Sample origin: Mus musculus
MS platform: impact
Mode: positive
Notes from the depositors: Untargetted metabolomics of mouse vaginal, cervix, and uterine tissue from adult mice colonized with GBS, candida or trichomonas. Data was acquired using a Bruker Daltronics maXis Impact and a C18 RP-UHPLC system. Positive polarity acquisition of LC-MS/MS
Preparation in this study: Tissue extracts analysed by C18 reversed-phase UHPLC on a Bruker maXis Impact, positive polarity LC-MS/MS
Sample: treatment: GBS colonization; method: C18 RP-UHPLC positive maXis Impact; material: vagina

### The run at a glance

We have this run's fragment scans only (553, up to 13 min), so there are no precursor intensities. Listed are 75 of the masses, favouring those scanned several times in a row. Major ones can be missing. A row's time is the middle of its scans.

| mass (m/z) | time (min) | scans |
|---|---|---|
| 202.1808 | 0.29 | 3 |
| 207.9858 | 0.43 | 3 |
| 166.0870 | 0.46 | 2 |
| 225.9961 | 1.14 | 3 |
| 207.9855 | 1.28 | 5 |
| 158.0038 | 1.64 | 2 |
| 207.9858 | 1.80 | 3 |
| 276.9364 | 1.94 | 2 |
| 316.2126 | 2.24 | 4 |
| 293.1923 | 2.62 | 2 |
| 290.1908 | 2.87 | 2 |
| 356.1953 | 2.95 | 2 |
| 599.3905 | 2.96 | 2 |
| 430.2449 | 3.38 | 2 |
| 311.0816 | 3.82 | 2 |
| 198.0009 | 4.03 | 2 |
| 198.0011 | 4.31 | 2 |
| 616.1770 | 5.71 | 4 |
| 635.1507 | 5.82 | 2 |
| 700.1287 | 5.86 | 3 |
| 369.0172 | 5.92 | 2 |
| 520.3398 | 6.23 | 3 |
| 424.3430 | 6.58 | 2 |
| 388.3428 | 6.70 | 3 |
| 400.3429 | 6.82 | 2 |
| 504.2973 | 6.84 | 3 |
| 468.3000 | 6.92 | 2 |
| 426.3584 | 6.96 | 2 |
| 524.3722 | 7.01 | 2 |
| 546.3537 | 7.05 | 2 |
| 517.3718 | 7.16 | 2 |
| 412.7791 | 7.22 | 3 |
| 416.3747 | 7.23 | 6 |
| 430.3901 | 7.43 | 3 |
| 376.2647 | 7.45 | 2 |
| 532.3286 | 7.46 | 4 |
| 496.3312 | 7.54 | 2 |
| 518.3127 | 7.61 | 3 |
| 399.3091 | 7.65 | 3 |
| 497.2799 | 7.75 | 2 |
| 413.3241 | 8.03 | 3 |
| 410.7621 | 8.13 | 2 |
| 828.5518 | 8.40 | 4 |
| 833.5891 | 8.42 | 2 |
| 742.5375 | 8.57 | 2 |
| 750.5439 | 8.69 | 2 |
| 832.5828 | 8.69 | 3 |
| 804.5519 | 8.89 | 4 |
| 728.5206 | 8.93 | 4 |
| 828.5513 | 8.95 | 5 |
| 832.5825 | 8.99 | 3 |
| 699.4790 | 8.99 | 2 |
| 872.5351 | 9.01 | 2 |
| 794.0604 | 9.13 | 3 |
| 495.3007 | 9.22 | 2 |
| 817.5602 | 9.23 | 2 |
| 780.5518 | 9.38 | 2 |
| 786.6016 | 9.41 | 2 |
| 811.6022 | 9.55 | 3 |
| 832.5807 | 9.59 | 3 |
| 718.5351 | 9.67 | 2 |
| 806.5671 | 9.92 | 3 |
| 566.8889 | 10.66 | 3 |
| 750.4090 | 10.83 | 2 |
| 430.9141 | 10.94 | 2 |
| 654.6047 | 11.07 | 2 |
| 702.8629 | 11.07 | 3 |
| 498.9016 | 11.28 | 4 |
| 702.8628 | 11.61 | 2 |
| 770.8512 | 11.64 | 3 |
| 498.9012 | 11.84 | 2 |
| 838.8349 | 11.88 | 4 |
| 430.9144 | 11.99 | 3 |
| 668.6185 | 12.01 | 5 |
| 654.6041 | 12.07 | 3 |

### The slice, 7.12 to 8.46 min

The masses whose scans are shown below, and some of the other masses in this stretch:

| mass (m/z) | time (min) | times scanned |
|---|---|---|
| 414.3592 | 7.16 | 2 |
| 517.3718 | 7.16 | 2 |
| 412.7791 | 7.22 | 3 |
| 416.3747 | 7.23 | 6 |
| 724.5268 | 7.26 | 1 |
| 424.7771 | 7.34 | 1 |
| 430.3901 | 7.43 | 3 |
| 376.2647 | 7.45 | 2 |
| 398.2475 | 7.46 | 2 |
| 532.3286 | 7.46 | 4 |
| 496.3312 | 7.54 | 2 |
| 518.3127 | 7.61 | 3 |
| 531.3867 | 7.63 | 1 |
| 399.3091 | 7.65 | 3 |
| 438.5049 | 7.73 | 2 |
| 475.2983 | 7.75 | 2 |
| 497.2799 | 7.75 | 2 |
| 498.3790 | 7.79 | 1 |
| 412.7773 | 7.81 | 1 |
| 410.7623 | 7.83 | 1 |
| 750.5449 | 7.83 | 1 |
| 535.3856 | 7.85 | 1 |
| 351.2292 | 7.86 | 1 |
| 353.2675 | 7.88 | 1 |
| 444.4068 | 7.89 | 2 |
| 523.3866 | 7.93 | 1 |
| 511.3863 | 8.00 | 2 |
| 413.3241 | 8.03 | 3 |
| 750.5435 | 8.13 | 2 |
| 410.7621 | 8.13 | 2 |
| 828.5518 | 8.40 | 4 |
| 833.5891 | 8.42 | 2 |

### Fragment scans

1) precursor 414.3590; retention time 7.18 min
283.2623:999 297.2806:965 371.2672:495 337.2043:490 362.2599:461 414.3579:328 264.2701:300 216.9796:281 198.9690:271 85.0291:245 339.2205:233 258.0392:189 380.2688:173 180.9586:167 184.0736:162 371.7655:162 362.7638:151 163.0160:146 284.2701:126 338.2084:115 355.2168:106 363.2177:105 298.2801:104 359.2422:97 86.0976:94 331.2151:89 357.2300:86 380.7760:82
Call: Ion formula probably C24H48NO4+. Much of the strong signal is not assigned to this ion.

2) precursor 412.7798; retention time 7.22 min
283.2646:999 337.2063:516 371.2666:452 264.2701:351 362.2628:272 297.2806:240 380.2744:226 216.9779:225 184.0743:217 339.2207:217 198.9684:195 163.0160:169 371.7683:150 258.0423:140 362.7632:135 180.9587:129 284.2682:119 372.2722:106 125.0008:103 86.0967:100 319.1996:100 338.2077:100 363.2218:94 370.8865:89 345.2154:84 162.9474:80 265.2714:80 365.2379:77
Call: Low-mass fragments fit 86.0967 C5H12N+. No formula scored well. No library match.

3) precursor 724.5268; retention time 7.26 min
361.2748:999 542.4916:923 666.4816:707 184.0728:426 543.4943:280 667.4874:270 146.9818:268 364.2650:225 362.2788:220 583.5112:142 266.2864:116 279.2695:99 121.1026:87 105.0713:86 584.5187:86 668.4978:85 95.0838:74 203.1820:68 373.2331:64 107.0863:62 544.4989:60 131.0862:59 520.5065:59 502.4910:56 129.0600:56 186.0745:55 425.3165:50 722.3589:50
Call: Ion formula C41H75NO7P+; adduct and structure open.

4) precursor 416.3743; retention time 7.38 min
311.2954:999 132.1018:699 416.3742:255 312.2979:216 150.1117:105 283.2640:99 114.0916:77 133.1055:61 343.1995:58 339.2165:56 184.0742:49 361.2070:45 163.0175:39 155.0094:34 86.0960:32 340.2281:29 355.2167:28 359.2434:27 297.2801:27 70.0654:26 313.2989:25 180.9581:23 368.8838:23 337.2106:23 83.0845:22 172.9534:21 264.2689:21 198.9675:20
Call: [M+H]+ of C24H49NO4; a weak lead is CCCCCCCCCCCCCCCCCC(=O)OCCN(CCO)CCO or something close to it.
Assigned peaks: 114.0916 C6H12NO+; 132.1018 C6H14NO2+; 283.2640 C18H35O2+; 311.2954 C20H39O2+; 416.3742 precursor

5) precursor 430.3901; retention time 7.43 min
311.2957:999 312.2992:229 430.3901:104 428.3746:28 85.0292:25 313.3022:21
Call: [M]+ of C25H52NO4; a weak lead is bis(2-hydroxyethyl)-methyl-(2-octadecanoyloxyethyl)azanium, CCCCCCCCCCCCCCCCCC(=O)OCC[N+](C)(CCO)CCO or something close to it.
Assigned peaks: 311.2957 C20H39O2+; 430.3901 precursor

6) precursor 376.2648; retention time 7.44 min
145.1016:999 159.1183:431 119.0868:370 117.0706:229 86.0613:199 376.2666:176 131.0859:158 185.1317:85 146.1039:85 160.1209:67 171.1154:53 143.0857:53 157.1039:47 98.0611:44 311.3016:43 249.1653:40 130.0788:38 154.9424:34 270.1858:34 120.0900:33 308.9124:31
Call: Low-mass fragments fit 145.1016 C11H13+, 143.0857 C11H11+, 131.0859 C10H11+, 117.0706 C9H9+. No formula scored well. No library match.

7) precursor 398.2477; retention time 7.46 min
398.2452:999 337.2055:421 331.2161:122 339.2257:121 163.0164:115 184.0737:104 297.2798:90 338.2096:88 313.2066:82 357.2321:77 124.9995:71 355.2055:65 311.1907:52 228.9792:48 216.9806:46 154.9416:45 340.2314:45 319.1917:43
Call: Ion formula probably C26H33NNaO+. This ion alone may not settle the call.

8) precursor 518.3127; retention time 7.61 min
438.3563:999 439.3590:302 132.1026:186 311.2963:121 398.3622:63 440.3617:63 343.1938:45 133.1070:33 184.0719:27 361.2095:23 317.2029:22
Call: Ion C24H49NNaO7S+, likely [M+Na]+ of C24H49NO7S; structure open.
Assigned peaks: 132.1026 C6H14NO2+; 311.2963 C20H39O2+; 343.1938 C16H32NaO4S+; 438.3563 C24H49NNaO4+
Ranked candidates for C24H49NO7S [M+Na]+: 21% CCCCCCCCCCCCCCCCCC(=O)OCCN(CCO)CCOS(=O)(=O)O (in silico); 79% other

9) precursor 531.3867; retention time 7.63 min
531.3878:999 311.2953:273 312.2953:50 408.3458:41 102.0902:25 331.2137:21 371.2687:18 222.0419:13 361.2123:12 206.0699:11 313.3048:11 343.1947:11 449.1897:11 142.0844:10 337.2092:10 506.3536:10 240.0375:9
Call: Ion formula probably C27H56NaO8+. This ion alone may not settle the call.
Assigned peaks: 311.2953 C20H39O2+; 531.3878 precursor

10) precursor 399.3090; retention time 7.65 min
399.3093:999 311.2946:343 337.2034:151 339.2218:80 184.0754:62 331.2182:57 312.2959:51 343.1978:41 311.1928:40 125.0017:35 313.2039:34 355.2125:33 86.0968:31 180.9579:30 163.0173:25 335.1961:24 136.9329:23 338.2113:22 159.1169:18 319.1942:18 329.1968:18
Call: Low-mass fragments fit 159.1169 C12H15+, 86.0968 C5H12N+. No formula scored well. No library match.

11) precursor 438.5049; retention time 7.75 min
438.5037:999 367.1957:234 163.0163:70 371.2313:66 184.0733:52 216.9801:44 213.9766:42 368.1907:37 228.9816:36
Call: Ion formula probably C30H64N+. A better scan would help confirm this.

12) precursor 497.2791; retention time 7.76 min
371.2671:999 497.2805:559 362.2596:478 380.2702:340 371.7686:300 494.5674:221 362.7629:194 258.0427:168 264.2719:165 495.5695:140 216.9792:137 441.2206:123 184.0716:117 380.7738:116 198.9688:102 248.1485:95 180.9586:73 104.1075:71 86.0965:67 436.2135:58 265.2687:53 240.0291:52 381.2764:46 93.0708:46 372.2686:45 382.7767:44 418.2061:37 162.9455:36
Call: [M+H]+ of C24H40N4O5S; best candidate, uncertain: Cc1c(C)c(S(=O)(=O)NC(N)=NCCCC(N)C(=O)OC(C)(C)C)c(C)c2c1OC(C)(C)CC2. A better scan would help confirm this.
Assigned peaks: 86.0965 C5H12N+; 93.0708 C7H9+; 104.1075 C5H14NO+; 184.0716 C7H10N3O3+; 216.9792 C5H3N3O5S+•; 258.0427 C10H12NO5S+; 371.2671 C18H35N4O4+; 497.2805 precursor
Ranked candidates for C24H40N4O5S [M+H]+: 53% Cc1c(C)c(S(=O)(=O)NC(N)=NCCCC(N)C(=O)OC(C)(C)C)c(C)c2c1OC(C)(C)CC2; 47% other

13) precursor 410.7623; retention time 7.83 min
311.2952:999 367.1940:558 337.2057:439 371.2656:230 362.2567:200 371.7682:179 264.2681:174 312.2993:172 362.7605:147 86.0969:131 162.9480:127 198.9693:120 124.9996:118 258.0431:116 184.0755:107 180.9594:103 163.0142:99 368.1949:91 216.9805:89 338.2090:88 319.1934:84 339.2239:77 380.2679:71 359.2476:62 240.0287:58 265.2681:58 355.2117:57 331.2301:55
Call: Neutral losses: CH4S to 362.7605. Low-mass fragments fit 86.0969 C5H12N+. No formula scored well. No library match.

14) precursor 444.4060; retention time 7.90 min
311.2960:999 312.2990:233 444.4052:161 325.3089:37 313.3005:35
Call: Ion formula probably C26H54NO4+.
Assigned peaks: 311.2960 C20H39O2+; 444.4052 precursor
Ranked candidates for C26H54NO4 [M]+: 11% CCCCCCCCCCCCCCCCCC(=O)OCC[N+](C)(C)CCOCCO (in silico); 89% other

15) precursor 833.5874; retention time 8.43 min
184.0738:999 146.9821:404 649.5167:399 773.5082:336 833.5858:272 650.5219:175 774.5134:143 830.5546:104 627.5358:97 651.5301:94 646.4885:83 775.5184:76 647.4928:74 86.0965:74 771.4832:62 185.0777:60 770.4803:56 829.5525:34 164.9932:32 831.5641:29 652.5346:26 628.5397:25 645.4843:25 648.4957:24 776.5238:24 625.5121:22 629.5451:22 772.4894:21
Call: Ion formula probably C46H84NNaO8P+. The selected precursor is its M+1 isotope peak.

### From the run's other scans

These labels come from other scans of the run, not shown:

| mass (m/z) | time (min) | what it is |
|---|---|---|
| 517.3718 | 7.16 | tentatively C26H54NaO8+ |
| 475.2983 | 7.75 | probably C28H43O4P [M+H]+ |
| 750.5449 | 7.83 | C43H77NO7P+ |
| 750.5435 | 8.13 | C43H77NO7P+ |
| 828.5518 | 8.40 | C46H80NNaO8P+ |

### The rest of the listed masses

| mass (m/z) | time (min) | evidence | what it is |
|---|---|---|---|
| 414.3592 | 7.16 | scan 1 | tentatively C24H48NO4+ (the spectrum may be mixed) |
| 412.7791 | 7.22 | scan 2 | unlabelled |
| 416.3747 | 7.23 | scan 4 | tentatively CCCCCCCCCCCCCCCCCC(=O)OCCN(CCO)CCO or an isomer, C24H49NO4 [M+H]+, usually a lab contaminant |
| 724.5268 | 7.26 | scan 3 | probably C41H75NO7P+ |
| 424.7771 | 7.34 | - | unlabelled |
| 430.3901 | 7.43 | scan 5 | tentatively bis(2-hydroxyethyl)-methyl-(2-octadecanoyloxyethyl)azanium or an isomer, C25H52NO4 [M]+, usually a lab contaminant |
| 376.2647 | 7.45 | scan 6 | unlabelled |
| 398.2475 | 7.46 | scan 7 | tentatively C26H33NNaO+ |
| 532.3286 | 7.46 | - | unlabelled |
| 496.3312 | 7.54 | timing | probably [M+H]+ of the molecule that gives 518.3127 (C24H49NO7S) |
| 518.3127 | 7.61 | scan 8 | probably C24H49NO7S [M+Na]+ |
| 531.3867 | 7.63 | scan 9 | tentatively C27H56NaO8+ |
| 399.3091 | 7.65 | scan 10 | unlabelled |
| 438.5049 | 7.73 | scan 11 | tentatively C30H64N+ |
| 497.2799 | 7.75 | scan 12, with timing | tentatively Cc1c(C)c(S(=O)(=O)NC(N)=NCCCC(N)C(=O)OC(C)(C)C)c(C)c2c1OC(C)(C)CC2, C24H40N4O5S [M+H]+, though it may just be [M+Na]+ of the molecule that gives 475.2983 (C28H43O4P) |
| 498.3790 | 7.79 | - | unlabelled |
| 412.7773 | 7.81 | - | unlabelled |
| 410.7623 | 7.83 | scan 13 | unlabelled |
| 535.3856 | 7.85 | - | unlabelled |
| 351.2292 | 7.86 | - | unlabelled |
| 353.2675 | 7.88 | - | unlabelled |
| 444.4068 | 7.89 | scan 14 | tentatively C26H54NO4+ |
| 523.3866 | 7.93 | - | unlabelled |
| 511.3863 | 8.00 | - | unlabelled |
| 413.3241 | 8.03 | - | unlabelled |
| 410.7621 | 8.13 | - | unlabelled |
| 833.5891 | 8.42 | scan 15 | perhaps an isotope peak of C46H84NNaO8P+ |

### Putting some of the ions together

- At 7.61 min, 2 masses probably come from one molecule, C24H49NO7S: 518.3127 [M+Na]+ and 496.3312 [M+H]+.